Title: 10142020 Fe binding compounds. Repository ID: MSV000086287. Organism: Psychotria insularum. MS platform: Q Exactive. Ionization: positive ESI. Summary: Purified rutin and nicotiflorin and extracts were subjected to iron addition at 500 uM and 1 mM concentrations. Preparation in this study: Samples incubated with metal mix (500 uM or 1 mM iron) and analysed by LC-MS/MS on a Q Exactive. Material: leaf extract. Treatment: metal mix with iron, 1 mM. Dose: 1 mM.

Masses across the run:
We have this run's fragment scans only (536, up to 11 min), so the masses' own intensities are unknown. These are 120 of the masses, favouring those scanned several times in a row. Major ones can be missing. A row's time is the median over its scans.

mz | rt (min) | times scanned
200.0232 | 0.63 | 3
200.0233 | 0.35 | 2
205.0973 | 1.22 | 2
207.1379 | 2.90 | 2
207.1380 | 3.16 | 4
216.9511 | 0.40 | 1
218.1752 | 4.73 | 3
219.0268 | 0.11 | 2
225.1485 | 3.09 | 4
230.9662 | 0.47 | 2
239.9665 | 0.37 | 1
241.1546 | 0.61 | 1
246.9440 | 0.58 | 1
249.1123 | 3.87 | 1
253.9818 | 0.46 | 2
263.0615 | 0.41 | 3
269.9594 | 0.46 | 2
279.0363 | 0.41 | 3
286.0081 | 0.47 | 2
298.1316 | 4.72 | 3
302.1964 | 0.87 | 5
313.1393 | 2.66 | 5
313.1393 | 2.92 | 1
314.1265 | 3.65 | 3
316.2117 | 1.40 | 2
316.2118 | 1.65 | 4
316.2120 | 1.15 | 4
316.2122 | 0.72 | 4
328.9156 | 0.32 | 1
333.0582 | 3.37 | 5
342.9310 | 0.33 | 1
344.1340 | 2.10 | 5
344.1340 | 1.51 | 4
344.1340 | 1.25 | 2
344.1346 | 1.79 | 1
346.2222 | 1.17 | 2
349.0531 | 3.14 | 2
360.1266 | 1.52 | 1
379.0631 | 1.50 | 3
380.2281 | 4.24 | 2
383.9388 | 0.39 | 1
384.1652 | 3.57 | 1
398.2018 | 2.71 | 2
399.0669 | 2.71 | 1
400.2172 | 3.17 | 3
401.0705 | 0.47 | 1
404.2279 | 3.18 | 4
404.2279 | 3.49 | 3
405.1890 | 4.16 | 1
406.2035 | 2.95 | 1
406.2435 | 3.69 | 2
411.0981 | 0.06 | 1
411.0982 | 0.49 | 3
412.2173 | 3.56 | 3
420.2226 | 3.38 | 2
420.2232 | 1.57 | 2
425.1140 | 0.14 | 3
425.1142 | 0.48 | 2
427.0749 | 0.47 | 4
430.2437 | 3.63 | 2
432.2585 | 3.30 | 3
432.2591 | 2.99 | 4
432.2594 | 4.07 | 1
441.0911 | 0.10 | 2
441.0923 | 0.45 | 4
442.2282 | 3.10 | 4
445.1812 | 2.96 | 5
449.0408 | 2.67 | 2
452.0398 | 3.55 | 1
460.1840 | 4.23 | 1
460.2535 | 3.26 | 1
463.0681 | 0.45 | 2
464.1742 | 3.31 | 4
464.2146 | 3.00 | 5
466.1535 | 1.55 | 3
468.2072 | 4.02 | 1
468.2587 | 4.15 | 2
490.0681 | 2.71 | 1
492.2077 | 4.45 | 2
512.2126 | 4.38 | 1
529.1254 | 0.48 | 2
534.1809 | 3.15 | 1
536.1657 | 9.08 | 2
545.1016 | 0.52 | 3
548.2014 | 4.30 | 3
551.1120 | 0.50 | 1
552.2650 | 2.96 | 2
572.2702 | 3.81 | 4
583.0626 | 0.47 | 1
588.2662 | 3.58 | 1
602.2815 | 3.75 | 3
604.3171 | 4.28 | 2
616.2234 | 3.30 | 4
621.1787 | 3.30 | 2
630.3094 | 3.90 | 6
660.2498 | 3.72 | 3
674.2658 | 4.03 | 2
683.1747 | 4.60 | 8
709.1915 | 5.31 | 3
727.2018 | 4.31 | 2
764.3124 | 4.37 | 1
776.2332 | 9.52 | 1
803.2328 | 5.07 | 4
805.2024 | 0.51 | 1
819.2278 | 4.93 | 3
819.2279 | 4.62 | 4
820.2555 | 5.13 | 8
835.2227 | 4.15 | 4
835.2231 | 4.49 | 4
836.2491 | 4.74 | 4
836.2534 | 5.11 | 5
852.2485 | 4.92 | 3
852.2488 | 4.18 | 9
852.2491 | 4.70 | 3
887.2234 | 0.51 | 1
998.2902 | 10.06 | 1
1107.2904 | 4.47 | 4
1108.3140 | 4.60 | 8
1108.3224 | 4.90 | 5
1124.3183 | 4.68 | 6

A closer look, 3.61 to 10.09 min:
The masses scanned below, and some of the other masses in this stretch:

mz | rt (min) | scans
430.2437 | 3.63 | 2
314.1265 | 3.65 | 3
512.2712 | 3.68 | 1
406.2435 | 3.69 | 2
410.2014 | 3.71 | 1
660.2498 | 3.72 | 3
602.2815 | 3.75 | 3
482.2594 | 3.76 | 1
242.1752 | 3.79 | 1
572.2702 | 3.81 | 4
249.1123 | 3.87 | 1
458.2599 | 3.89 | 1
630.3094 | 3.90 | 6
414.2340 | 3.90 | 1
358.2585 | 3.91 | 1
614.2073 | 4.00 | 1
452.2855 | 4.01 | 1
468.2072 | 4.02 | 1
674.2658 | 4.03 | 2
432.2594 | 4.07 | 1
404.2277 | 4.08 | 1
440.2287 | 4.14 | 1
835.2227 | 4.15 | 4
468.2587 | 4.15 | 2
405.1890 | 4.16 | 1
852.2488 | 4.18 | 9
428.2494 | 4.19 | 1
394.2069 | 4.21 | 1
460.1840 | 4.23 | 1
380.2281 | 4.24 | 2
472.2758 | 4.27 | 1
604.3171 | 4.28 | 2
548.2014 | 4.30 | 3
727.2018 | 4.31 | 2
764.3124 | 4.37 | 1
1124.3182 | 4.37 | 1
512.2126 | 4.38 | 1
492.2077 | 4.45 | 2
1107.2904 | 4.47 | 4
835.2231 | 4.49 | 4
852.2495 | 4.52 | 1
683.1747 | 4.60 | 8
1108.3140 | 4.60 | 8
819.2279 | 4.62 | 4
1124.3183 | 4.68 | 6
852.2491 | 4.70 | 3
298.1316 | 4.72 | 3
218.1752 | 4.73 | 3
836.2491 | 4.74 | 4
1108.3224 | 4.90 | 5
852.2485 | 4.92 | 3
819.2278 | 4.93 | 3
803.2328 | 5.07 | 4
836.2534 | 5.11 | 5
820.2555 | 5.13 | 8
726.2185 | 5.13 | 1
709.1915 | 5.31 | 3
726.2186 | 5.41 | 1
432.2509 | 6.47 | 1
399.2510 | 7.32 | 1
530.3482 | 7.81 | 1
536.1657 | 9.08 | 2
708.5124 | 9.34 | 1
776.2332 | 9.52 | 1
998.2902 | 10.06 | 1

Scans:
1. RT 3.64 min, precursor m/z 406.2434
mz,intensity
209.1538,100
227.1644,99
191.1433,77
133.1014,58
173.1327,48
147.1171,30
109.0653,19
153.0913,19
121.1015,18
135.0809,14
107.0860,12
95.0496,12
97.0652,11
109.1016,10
C19H36NO8+; most likely C19H32O8 as [M+NH4]+. No structure assigned. (p = 0.94).
Annotated peaks:
227.1644: C13H23O3+
209.1538: C13H21O2+
191.1433: C13H19O+
173.1327: C13H17+
153.0913: C9H13O2+
147.1171: C11H15+
135.0809: C9H11O+
133.1014: C10H13+
121.1015: C9H13+
109.1016: C8H13+
109.0653: C7H9O+
107.0860: C8H11+
97.0652: C6H9O+
95.0496: C6H7O+

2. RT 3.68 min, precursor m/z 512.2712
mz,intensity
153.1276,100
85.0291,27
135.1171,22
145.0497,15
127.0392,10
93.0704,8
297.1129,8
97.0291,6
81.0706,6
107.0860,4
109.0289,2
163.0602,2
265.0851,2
C22H42NO12+; most likely C22H38O12 as [M+NH4]+. No structure assigned. (p = 0.98).
Annotated peaks:
153.1276: C10H17O+
145.0497: C6H9O4+
135.1171: C10H15+
127.0392: C6H7O3+
107.0860: C8H11+
97.0291: C5H5O2+
93.0704: C7H9+
85.0291: C4H5O2+
81.0706: C6H9+

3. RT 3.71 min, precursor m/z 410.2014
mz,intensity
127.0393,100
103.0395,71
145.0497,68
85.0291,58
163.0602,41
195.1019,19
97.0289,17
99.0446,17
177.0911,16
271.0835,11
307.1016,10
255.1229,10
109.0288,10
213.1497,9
C17H32NO10+; most likely C17H28O10 as [M+NH4]+. No structure assigned. (p = 0.99). Class: Saccharolipids.
Annotated peaks:
213.1497: C12H21O3+
195.1019: C11H15O3+
177.0911: C11H13O2+
163.0602: C6H11O5+
145.0497: C6H9O4+
127.0393: C6H7O3+
109.0288: C6H5O2+
103.0395: C4H7O3+
99.0446: C5H7O2+
97.0289: C5H5O2+
85.0291: C4H5O2+
Structure candidates for C17H28O10 [M+NH4]+, most likely first:
C=C(C)CCOC1OC(COC(=O)CC(C)(O)CC(=O)O)C(O)C(O)C1O (in silico), p=17%
other, p=83%

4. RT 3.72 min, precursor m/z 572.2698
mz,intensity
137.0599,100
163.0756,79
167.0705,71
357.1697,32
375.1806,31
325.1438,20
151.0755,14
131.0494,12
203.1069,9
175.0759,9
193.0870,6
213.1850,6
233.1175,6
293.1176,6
C27H42NO12+; most likely C27H38O12 as [M+NH4]+. No structure assigned. (p = 1.00). Class: Lignan glycosides.
Annotated peaks:
375.1806: C21H27O6+
293.1176: C19H17O3+
233.1175: C14H17O3+
213.1850: C13H25O2+
203.1069: C13H15O2+
193.0870: C11H13O3+
175.0759: C11H11O2+
167.0705: C9H11O3+
163.0756: C10H11O2+
151.0755: C9H11O2+
137.0599: C8H9O2+
131.0494: C9H7O+
Structure candidates for C27H38O12 [M+NH4]+, most likely first:
COc1cc(CC(COC2OC(CO)C(O)C(O)C2O)C(CO)Cc2cc(OC)c(O)c(OC)c2)ccc1O (in silico), p=11%
COc1cc(CC(CO)C(COC2OC(CO)C(O)C(O)C2O)Cc2cc(OC)c(O)c(OC)c2)ccc1O (in silico), p=6%
other, p=83%

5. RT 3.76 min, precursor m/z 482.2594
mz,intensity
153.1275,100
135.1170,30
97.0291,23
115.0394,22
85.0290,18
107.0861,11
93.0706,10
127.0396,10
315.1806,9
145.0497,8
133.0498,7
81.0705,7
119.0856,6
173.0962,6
C21H40NO11+; most likely C21H36O11 as [M+NH4]+. No structure assigned. (p = 0.94).
Annotated peaks:
315.1806: C16H27O6+
173.0962: C12H13O+
153.1275: C10H17O+
145.0497: C6H9O4+
135.1170: C10H15+
133.0498: C5H9O4+
127.0396: C6H7O3+
119.0856: C9H11+
115.0394: C5H7O3+
107.0861: C8H11+
97.0291: C5H5O2+
93.0706: C7H9+
85.0290: C4H5O2+
81.0705: C6H9+
Structure candidates for C21H36O11 [M+NH4]+, most likely first:
C=CC1(C)CCC(C(C)(C)OC2OC(COC3OCC(O)(CO)C3O)C(O)C(O)C2O)O1, p=13%
CC1(C)C2CCC(O)(COC3OC(COC4OCC(O)(CO)C4O)C(O)C(O)C3O)C1C2, p=4%
CC1(C)OC2(C)CCC1CC2OC1OC(COC2OCC(O)(CO)C2O)C(O)C(O)C1O, p=4%
Linalool oxide D 3-[apiosyl-(1->6)-glucoside], C=CC1(C)CCC(OC2OC(COC3OCC(O)(CO)C3O)C(O)C(O)C2O)C(C)(C)O1, p=4%
other, p=75%

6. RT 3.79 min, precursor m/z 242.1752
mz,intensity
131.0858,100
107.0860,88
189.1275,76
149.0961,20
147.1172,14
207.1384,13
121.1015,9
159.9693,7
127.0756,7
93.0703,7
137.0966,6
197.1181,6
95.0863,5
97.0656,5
Ion formula C13H24NO3+; adduct and structure open. (p = 1.00).
Annotated peaks:
207.1384: C13H19O2+ (H2O + NH3 lost)
197.1181: C11H17O3+ (C2H7N lost)
189.1275: C13H17O+ (2 H2O + NH3 lost)
149.0961: C10H13O+
147.1172: C11H15+
137.0966: C9H13O+
131.0858: C10H11+
127.0756: C7H11O2+
121.1015: C9H13+
107.0860: C8H11+
97.0656: C6H9O+
95.0863: C7H11+
93.0703: C7H9+

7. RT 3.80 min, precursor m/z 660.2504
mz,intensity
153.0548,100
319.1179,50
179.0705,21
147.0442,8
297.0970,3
C29H42NO16+; most likely C29H38O16 as [M+NH4]+. No structure assigned. (p = 0.98). Class: Flavonoids.
Annotated peaks:
319.1179: C17H19O6+
179.0705: C10H11O3+
153.0548: C8H9O3+
147.0442: C9H7O2+

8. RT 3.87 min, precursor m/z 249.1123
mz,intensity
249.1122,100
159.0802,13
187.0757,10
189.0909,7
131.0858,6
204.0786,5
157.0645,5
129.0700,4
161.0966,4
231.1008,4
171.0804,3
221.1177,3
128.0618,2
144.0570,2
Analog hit: 1-[3-hydroxy-2-(2-hydroxypropan-2-yl)-2,3-dihydro-1-benzofuran-5-yl]ethanone | CC(=O)c1ccc2c(c1)C(O)C(C(C)(C)O)O2 | [M+H-H2O]+ | delta +30.0106 | +CH2O. Ion formula C14H17O4+. The scaffold is a hypothesis.
Annotated peaks:
249.1122: precursor
204.0786: C12H12O3+•
189.0909: C12H13O2+ (C2H4O2 lost)
187.0757: C12H11O2+ (C2H6O2 lost)
171.0804: C12H11O+ (C2H6O3 lost)
161.0966: C11H13O+ (C3H4O3 lost)
159.0802: C11H11O+ (C3H6O3 lost)
157.0645: C11H9O+ (C3H8O3 lost)
144.0570: C10H8O+•
131.0858: C10H11+
129.0700: C10H9+

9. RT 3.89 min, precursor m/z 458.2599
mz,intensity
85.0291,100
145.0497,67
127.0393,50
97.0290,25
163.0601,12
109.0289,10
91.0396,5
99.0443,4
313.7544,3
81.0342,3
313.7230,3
C19H40NO11+; most likely C19H36O11 as [M+NH4]+. No structure assigned. (p = 0.98). Class: Fatty Acyls.
Annotated peaks:
163.0601: C6H11O5+
145.0497: C6H9O4+
127.0393: C6H7O3+
109.0289: C6H5O2+
99.0443: C5H7O2+
97.0290: C5H5O2+
91.0396: C3H7O3+
85.0291: C4H5O2+

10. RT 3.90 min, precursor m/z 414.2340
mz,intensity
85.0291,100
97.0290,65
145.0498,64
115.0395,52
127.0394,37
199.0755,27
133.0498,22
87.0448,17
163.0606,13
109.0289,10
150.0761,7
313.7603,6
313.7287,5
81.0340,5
[M+NH4]+ of C17H32O10; a weak lead is hexyl 6-O-pentopyranosylhexopyranoside, CCCCCCOC1OC(COC2OCC(O)C(O)C2O)C(O)C(O)C1O or something close to it. (p = 0.53). Class: Fatty Acyls.
Annotated peaks:
199.0755: C13H11O2+
163.0606: C6H11O5+
150.0761: C5H12NO4+
145.0498: C6H9O4+
133.0498: C5H9O4+
127.0394: C6H7O3+
115.0395: C5H7O3+
109.0289: C6H5O2+
97.0290: C5H5O2+
87.0448: C4H7O2+
85.0291: C4H5O2+
81.0340: C5H5O+
Structure candidates for C17H32O10 [M+NH4]+, most likely first:
hexyl 6-O-pentopyranosylhexopyranoside, CCCCCCOC1OC(COC2OCC(O)C(O)C2O)C(O)C(O)C1O, p=42%
1-Hexanol arabinosylglucoside, CCCCCCOC1OC(COC2OC(CO)C(O)C2O)C(O)C(O)C1O, p=9%
other, p=49%

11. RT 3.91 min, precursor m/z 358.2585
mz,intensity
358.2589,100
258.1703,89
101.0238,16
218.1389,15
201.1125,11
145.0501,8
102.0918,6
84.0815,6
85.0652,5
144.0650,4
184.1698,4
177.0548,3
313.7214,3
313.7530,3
C19H36NO5+; most likely C19H35NO5 as [M+H]+. No structure assigned. (p = 0.97).
Annotated peaks:
358.2589: precursor
258.1703: C13H24NO4+
218.1389: C10H20NO4+
201.1125: C10H17O4+
184.1698: C11H22NO+
145.0501: C6H9O4+
102.0918: C5H12NO+
101.0238: C4H5O3+
85.0652: C5H9O+
84.0815: C5H10N+
Structure candidates for C19H35NO5 [M+H]+, most likely first:
CCCCOC(=O)CCC(=O)OCCN1C(C)(C)CC(O)CC1(C)C (in silico), p=20%
CC(C)COC(=O)CCC(=O)OCCN1C(C)(C)CC(O)CC1(C)C (in silico), p=3%
other, p=77%

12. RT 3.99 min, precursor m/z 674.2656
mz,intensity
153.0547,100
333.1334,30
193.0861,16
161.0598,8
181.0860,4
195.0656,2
C30H44NO16+; most likely C30H40O16 as [M+NH4]+. No structure assigned. (p = 0.98). Class: Flavonoids.
Annotated peaks:
333.1334: C18H21O6+
193.0861: C11H13O3+
181.0860: C10H13O3+
161.0598: C10H9O2+
153.0547: C8H9O3+

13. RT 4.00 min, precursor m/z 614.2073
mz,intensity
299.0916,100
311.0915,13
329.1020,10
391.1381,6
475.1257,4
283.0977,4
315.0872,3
Ion formula C27H36NO15+; adduct and structure open. (p = 0.97).
Annotated peaks:
391.1381: C20H23O8+
329.1020: C18H17O6+
311.0915: C18H15O5+
299.0916: C17H15O5+

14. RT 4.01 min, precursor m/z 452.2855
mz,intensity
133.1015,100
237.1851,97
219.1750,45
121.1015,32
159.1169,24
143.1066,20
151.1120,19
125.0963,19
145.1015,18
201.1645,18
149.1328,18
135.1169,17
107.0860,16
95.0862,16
C21H42NO9+; most likely C21H38O9 as [M+NH4]+. No structure assigned. (p = 0.98).
Annotated peaks:
237.1851: C15H25O2+
219.1750: C15H23O+
201.1645: C15H21+
159.1169: C12H15+
151.1120: C10H15O+
149.1328: C11H17+
145.1015: C11H13+
143.1066: C8H15O2+
135.1169: C10H15+
133.1015: C10H13+
125.0963: C8H13O+
121.1015: C9H13+
107.0860: C8H11+
95.0862: C7H11+

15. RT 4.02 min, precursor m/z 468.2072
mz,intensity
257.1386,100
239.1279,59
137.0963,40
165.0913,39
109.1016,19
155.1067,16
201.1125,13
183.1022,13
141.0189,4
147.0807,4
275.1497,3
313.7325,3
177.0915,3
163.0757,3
C19H34NO12+; most likely C19H30O12 as [M+NH4]+. No structure assigned. (p = 0.99). Class: Fatty Acyls.
Annotated peaks:
257.1386: C13H21O5+
239.1279: C13H19O4+
201.1125: C10H17O4+
183.1022: C10H15O3+
165.0913: C10H13O2+
155.1067: C9H15O2+
141.0189: C6H5O4+
137.0963: C9H13O+
109.1016: C8H13+

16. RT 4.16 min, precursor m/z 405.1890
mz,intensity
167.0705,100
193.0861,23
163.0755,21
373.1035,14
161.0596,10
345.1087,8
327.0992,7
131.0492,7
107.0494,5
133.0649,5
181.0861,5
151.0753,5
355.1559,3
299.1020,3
Ion formula C22H29O7+; adduct and structure open. (p = 1.00).
Annotated peaks:
193.0861: C11H13O3+
181.0861: C10H13O3+
167.0705: C9H11O3+
163.0755: C10H11O2+
161.0596: C10H9O2+
151.0753: C9H11O2+
133.0649: C9H9O+
131.0492: C9H7O+
107.0494: C7H7O+

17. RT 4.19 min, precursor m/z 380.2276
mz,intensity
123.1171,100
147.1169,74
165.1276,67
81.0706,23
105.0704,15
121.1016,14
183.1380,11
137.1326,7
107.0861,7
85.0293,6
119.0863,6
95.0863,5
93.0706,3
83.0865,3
C17H34NO8+; most likely C17H30O8 as [M+NH4]+. No structure assigned. (p = 0.99). Class: Fatty Acyls.
Annotated peaks:
183.1380: C11H19O2+
165.1276: C11H17O+
147.1169: C11H15+
137.1326: C10H17+
123.1171: C9H15+
121.1016: C9H13+
119.0863: C9H11+
107.0861: C8H11+
105.0704: C8H9+
95.0863: C7H11+
85.0293: C4H5O2+
81.0706: C6H9+
Structure candidates for C17H30O8 [M+NH4]+, most likely first:
CC(CCCCCC1CCC(=O)O1)OC1OC(CO)C(O)C(O)C1O (in silico), p=6%
CCC(CCCC1CC1CC(=O)O)OC1OC(CO)C(O)C(O)C1O, p=4%
other, p=90%

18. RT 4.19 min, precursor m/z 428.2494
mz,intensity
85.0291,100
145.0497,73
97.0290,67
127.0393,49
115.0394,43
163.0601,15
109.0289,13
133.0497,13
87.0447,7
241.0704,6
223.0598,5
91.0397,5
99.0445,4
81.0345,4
C18H38NO10+; most likely C18H34O10 as [M+NH4]+. No structure assigned. (p = 1.00). Class: Fatty Acyls.
Annotated peaks:
223.0598: C11H11O5+
163.0601: C6H11O5+
145.0497: C6H9O4+
133.0497: C5H9O4+
127.0393: C6H7O3+
115.0394: C5H7O3+
109.0289: C6H5O2+
99.0445: C5H7O2+
97.0290: C5H5O2+
91.0397: C3H7O3+
87.0447: C4H7O2+
85.0291: C4H5O2+
81.0345: C5H5O+

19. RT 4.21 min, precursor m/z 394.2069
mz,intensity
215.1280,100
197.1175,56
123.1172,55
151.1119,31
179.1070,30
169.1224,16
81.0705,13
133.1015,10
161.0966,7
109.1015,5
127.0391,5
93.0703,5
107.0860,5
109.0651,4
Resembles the [M+NH4]+ spectrum of Deoxyloganic acid (Not validated) (CC1CCC2C(C(=O)O)=COC(OC3OC(CO)C(O)C(O)C3O)C12, m/z 378.1759); the precursor differs by +CH4. Ion C17H32NO9+, neutral C17H28O9. The formula is firmer than the structure.
Annotated peaks:
215.1280: C11H19O4+
197.1175: C11H17O3+
179.1070: C11H15O2+
169.1224: C10H17O2+
151.1119: C10H15O+
133.1015: C10H13+
123.1172: C9H15+
109.1015: C8H13+
109.0651: C7H9O+
107.0860: C8H11+
93.0703: C7H9+
81.0705: C6H9+

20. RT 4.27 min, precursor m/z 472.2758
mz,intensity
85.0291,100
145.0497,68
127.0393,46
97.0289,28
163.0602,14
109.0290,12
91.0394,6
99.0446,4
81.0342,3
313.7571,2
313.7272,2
C20H42NO11+; most likely C20H38O11 as [M+NH4]+. No structure assigned. (p = 0.99). Class: Fatty Acyls.
Annotated peaks:
163.0602: C6H11O5+
145.0497: C6H9O4+
127.0393: C6H7O3+
109.0290: C6H5O2+
99.0446: C5H7O2+
97.0289: C5H5O2+
91.0394: C3H7O3+
85.0291: C4H5O2+
Structure candidates for C20H38O11 [M+NH4]+, most likely first:
CCCCCCCCOC1OC(CO)C(OC2OC(CO)C(O)C(O)C2O)C(O)C1O, p=18%
other, p=82%

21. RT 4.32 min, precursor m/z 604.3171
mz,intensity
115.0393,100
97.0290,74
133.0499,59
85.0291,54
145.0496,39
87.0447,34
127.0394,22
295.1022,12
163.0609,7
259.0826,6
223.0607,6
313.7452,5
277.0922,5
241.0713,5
C25H50NO15+; most likely C25H46O15 as [M+NH4]+. No structure assigned. (p = 0.99). Class: Fatty Acyls.
Annotated peaks:
295.1022: C11H19O9+
277.0922: C11H17O8+
259.0826: C11H15O7+
241.0713: C11H13O6+
223.0607: C11H11O5+
163.0609: C6H11O5+
145.0496: C6H9O4+
133.0499: C5H9O4+
127.0394: C6H7O3+
115.0393: C5H7O3+
97.0290: C5H5O2+
87.0447: C4H7O2+
85.0291: C4H5O2+

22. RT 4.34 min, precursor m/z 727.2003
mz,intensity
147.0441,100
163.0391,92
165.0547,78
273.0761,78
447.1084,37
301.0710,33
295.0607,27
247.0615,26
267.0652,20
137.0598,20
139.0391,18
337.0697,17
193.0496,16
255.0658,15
C39H35O14+; most likely C39H34O14 as [M+H]+. No structure assigned. (p = 0.97).
Annotated peaks:
447.1084: C25H19O8+
301.0710: C16H13O6+
295.0607: C17H11O5+
273.0761: C15H13O5+
267.0652: C16H11O4+
255.0658: C15H11O4+
247.0615: C13H11O5+
193.0496: C10H9O4+
165.0547: C9H9O3+
163.0391: C9H7O3+
147.0441: C9H7O2+
139.0391: C7H7O3+
137.0598: C8H9O2+

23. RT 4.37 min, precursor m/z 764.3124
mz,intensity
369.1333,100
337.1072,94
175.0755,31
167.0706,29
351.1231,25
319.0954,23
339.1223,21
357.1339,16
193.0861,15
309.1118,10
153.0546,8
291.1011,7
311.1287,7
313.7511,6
C37H50NO16+; most likely C37H46O16 as [M+NH4]+. No structure assigned. (p = 0.90).
Annotated peaks:
369.1333: C21H21O6+
357.1339: C20H21O6+
351.1231: C21H19O5+
339.1223: C20H19O5+
337.1072: C20H17O5+
311.1287: C19H19O4+
309.1118: C19H17O4+
291.1011: C19H15O3+
193.0861: C11H13O3+
175.0755: C11H11O2+
167.0706: C9H11O3+
153.0546: C8H9O3+

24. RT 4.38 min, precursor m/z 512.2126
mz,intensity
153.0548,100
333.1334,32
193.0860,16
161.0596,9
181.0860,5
C24H34NO11+; most likely C24H30O11 as [M+NH4]+. No structure assigned. (p = 0.98).
Annotated peaks:
333.1334: C18H21O6+
193.0860: C11H13O3+
181.0860: C10H13O3+
161.0596: C10H9O2+
153.0548: C8H9O3+

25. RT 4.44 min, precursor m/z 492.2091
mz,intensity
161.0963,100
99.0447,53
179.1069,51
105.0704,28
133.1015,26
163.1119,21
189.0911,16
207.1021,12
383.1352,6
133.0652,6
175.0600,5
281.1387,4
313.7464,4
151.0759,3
C21H34NO12+; most likely C21H30O12 as [M+NH4]+. No structure assigned. (p = 0.97).
Annotated peaks:
383.1352: C18H23O9+
281.1387: C15H21O5+
207.1021: C12H15O3+
189.0911: C12H13O2+
179.1069: C11H15O2+
175.0600: C7H11O5+
163.1119: C11H15O+
161.0963: C11H13O+
133.1015: C10H13+
133.0652: C9H9O+
105.0704: C8H9+
99.0447: C5H7O2+

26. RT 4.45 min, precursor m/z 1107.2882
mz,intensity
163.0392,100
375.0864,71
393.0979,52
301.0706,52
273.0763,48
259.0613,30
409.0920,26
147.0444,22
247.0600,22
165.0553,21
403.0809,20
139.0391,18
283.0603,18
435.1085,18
Tentative composition C60H51O21+. (p = 0.56).
Annotated peaks:
435.1085: C24H19O8+
409.0920: C22H17O8+
403.0809: C23H15O7+
393.0979: C22H17O7+
375.0864: C22H15O6+
301.0706: C16H13O6+
283.0603: C16H11O5+
273.0763: C15H13O5+
259.0613: C14H11O5+
247.0600: C13H11O5+
165.0553: C9H9O3+
163.0392: C9H7O3+
147.0444: C9H7O2+
139.0391: C7H7O3+
Structure candidates for C60H50O21 [M+H]+, most likely first:
Oc1ccc2c(c1)OC(c1ccc(O)c(O)c1)C(O)C2c1cc2c(cc1O)OC(c1ccc(O)c(O)c1)C(O)C2c1c(O)c(C2c3ccc(O)cc3OC(c3ccc(O)c(O)c3)C2O)c(O)c2c1OC(c1ccc(O)c(O)c1)C(O)C2, p=9%
Oc1ccc2c(c1)OC(c1ccc(O)c(O)c1)C(O)C2c1cc2c(cc1O)OC(c1ccc(O)c(O)c1)C(O)C2c1c(O)c2c(c(C3c4ccc(O)cc4OC(c4ccc(O)c(O)c4)C3O)c1O)OC(c1ccc(O)c(O)c1)C(O)C2, p=5%
other, p=86%

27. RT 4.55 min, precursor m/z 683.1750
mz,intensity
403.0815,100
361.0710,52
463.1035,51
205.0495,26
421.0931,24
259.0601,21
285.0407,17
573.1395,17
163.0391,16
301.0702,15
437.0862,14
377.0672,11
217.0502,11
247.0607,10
Candidate ion formulas, none certain: C37H31O13+ 0.48.

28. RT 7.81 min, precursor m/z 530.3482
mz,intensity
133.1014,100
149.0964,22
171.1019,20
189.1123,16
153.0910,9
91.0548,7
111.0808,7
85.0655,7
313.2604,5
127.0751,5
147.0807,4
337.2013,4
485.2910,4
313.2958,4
C31H48NO6+; most likely C31H44O6 as [M+NH4]+. No structure assigned. (p = 0.89). Class: Benzene and substituted derivatives.
Annotated peaks:
337.2013: C19H29O5+
189.1123: C9H17O4+
171.1019: C9H15O3+
153.0910: C9H13O2+
149.0964: C10H13O+
147.0807: C10H11O+
133.1014: C10H13+
127.0751: C7H11O2+
111.0808: C7H11O+
91.0548: C7H7+
85.0655: C5H9O+

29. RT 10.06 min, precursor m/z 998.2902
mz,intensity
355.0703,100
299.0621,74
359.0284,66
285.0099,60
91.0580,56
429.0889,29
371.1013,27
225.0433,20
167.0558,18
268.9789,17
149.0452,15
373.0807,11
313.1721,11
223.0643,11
Likely siloxane background ion. (p = 0.95)

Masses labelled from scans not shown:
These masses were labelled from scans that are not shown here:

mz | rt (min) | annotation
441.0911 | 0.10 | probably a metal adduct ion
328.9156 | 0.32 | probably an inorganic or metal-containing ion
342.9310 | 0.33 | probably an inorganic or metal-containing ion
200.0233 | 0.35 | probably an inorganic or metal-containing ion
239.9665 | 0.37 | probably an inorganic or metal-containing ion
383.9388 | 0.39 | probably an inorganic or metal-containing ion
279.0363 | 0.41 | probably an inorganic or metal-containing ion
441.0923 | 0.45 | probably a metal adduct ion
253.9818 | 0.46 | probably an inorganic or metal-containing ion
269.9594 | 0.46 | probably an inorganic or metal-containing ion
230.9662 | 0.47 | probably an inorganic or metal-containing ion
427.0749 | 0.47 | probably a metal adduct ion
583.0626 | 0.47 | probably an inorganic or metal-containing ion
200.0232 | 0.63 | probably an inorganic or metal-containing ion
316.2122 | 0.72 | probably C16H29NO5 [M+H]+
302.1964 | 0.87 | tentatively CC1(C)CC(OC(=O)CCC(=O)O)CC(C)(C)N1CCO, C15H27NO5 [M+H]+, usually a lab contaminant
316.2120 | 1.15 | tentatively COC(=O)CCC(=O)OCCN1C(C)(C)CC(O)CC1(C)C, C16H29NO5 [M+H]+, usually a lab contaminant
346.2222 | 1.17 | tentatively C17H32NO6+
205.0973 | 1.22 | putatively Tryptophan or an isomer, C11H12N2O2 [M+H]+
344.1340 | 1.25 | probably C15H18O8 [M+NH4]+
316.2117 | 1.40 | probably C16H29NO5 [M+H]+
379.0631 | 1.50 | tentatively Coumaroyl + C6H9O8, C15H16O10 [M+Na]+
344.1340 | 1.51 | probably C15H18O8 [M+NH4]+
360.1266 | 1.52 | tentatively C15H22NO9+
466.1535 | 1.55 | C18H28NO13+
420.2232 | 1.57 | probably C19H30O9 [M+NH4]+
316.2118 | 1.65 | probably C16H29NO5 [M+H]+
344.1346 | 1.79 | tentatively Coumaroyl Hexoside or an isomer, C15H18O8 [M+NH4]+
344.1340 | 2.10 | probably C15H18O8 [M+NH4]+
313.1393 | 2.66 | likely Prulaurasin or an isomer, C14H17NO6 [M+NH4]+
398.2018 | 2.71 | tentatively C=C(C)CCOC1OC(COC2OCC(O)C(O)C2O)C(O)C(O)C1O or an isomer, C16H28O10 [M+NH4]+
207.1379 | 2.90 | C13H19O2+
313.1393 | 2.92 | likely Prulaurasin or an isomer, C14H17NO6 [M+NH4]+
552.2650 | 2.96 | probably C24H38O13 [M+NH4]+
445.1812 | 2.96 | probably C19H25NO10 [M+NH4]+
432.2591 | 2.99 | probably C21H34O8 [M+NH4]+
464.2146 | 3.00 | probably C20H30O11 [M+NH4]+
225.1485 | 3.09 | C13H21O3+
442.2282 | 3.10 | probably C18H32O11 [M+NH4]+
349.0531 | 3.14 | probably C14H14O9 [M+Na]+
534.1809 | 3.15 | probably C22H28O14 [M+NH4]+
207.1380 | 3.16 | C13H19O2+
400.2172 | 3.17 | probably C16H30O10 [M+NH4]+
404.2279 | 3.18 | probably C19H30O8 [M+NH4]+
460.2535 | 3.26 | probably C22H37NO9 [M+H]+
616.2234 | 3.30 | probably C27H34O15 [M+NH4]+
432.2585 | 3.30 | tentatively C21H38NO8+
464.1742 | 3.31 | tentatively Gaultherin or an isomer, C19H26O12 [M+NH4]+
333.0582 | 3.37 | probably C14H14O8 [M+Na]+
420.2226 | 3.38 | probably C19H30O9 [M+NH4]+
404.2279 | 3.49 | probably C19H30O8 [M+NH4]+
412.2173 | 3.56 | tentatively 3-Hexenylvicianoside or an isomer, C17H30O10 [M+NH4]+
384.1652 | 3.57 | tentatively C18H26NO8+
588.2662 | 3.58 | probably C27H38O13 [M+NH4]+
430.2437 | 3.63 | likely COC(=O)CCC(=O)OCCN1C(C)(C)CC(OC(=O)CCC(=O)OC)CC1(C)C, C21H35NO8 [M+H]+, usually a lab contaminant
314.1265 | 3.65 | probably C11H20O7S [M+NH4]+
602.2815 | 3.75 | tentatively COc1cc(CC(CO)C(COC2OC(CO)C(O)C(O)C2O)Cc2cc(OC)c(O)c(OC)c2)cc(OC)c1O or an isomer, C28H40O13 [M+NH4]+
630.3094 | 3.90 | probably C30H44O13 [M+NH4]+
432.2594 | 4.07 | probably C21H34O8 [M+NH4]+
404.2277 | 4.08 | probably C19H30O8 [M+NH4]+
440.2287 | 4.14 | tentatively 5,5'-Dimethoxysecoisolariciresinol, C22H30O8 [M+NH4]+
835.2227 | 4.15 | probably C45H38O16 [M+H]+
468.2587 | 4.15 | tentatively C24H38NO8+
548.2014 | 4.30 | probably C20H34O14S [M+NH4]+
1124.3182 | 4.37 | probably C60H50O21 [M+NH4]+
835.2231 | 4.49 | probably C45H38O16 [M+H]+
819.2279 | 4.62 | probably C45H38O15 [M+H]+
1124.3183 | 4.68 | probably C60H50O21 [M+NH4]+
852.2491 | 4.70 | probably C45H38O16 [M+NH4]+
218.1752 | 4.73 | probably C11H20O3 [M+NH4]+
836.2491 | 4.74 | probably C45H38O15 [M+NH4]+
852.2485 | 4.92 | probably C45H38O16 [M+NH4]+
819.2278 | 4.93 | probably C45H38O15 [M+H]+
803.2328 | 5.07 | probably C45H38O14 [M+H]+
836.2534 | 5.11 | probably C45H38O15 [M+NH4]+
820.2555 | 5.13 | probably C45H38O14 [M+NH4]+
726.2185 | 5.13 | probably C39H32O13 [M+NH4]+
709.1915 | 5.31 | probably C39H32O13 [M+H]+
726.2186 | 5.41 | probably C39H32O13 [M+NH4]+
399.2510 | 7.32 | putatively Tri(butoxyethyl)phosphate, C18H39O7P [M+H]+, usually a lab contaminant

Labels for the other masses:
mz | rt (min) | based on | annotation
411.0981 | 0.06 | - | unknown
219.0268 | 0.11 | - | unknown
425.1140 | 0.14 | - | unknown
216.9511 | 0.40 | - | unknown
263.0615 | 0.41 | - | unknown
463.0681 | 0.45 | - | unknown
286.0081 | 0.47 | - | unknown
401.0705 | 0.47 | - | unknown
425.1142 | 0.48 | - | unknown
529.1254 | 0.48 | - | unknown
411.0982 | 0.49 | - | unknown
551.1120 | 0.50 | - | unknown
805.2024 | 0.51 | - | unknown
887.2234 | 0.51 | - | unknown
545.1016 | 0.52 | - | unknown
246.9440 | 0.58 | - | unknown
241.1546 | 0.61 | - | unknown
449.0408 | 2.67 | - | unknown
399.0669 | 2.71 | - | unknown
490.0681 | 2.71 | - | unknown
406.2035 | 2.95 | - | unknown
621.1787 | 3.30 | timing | probably [M+Na]+ of the molecule that gives 616.2234 (C27H34O15)
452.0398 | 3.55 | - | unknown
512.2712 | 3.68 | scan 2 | probably C22H38O12 [M+NH4]+
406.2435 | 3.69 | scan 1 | probably C19H32O8 [M+NH4]+
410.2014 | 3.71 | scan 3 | probably C17H28O10 [M+NH4]+
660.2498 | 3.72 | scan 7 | probably C29H38O16 [M+NH4]+
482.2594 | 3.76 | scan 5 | probably C21H36O11 [M+NH4]+
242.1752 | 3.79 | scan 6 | C13H24NO3+
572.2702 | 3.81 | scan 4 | probably C27H38O12 [M+NH4]+
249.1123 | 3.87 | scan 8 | C14H17O4+
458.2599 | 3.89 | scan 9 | probably C19H36O11 [M+NH4]+
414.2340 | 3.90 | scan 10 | tentatively hexyl 6-O-pentopyranosylhexopyranoside or an isomer, C17H32O10 [M+NH4]+
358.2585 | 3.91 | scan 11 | probably C19H35NO5 [M+H]+
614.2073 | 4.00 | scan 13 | C27H36NO15+
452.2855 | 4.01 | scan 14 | probably C21H38O9 [M+NH4]+
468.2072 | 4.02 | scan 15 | probably C19H30O12 [M+NH4]+
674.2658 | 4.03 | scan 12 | probably C30H40O16 [M+NH4]+
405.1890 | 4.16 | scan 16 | C22H29O7+
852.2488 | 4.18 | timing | probably [M+NH4]+ of the molecule that gives 835.2227 (C45H38O16)
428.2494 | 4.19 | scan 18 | probably C18H34O10 [M+NH4]+
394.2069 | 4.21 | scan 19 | probably C17H28O9 [M+NH4]+
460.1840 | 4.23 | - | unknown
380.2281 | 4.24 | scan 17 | probably C17H30O8 [M+NH4]+
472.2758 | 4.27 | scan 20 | probably C20H38O11 [M+NH4]+
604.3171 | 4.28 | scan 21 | probably C25H46O15 [M+NH4]+
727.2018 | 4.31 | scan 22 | probably C39H34O14 [M+H]+
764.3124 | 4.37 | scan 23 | probably C37H46O16 [M+NH4]+
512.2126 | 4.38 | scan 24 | probably C24H30O11 [M+NH4]+
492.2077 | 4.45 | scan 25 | probably C21H30O12 [M+NH4]+
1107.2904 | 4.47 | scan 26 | tentatively C60H51O21+
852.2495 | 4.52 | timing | probably [M+NH4]+ of the molecule that gives 835.2231 (C45H38O16)
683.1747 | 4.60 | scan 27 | unknown
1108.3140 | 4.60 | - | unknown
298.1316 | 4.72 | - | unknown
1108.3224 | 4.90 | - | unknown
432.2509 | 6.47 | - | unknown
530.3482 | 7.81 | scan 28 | probably C31H44O6 [M+NH4]+
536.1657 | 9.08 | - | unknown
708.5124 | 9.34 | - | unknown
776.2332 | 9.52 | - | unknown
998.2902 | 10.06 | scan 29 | probably a siloxane background ion

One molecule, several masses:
- At 3.30 min, 2 masses probably come from one molecule, C27H34O15: 616.2234 [M+NH4]+ and 621.1787 [M+Na]+.
- At 4.15 min, 2 masses probably come from one molecule, C45H38O16: 835.2227 [M+H]+ and 852.2488 [M+NH4]+.
- At 4.49 min, 2 masses probably come from one molecule, C45H38O16: 835.2231 [M+H]+ and 852.2495 [M+NH4]+.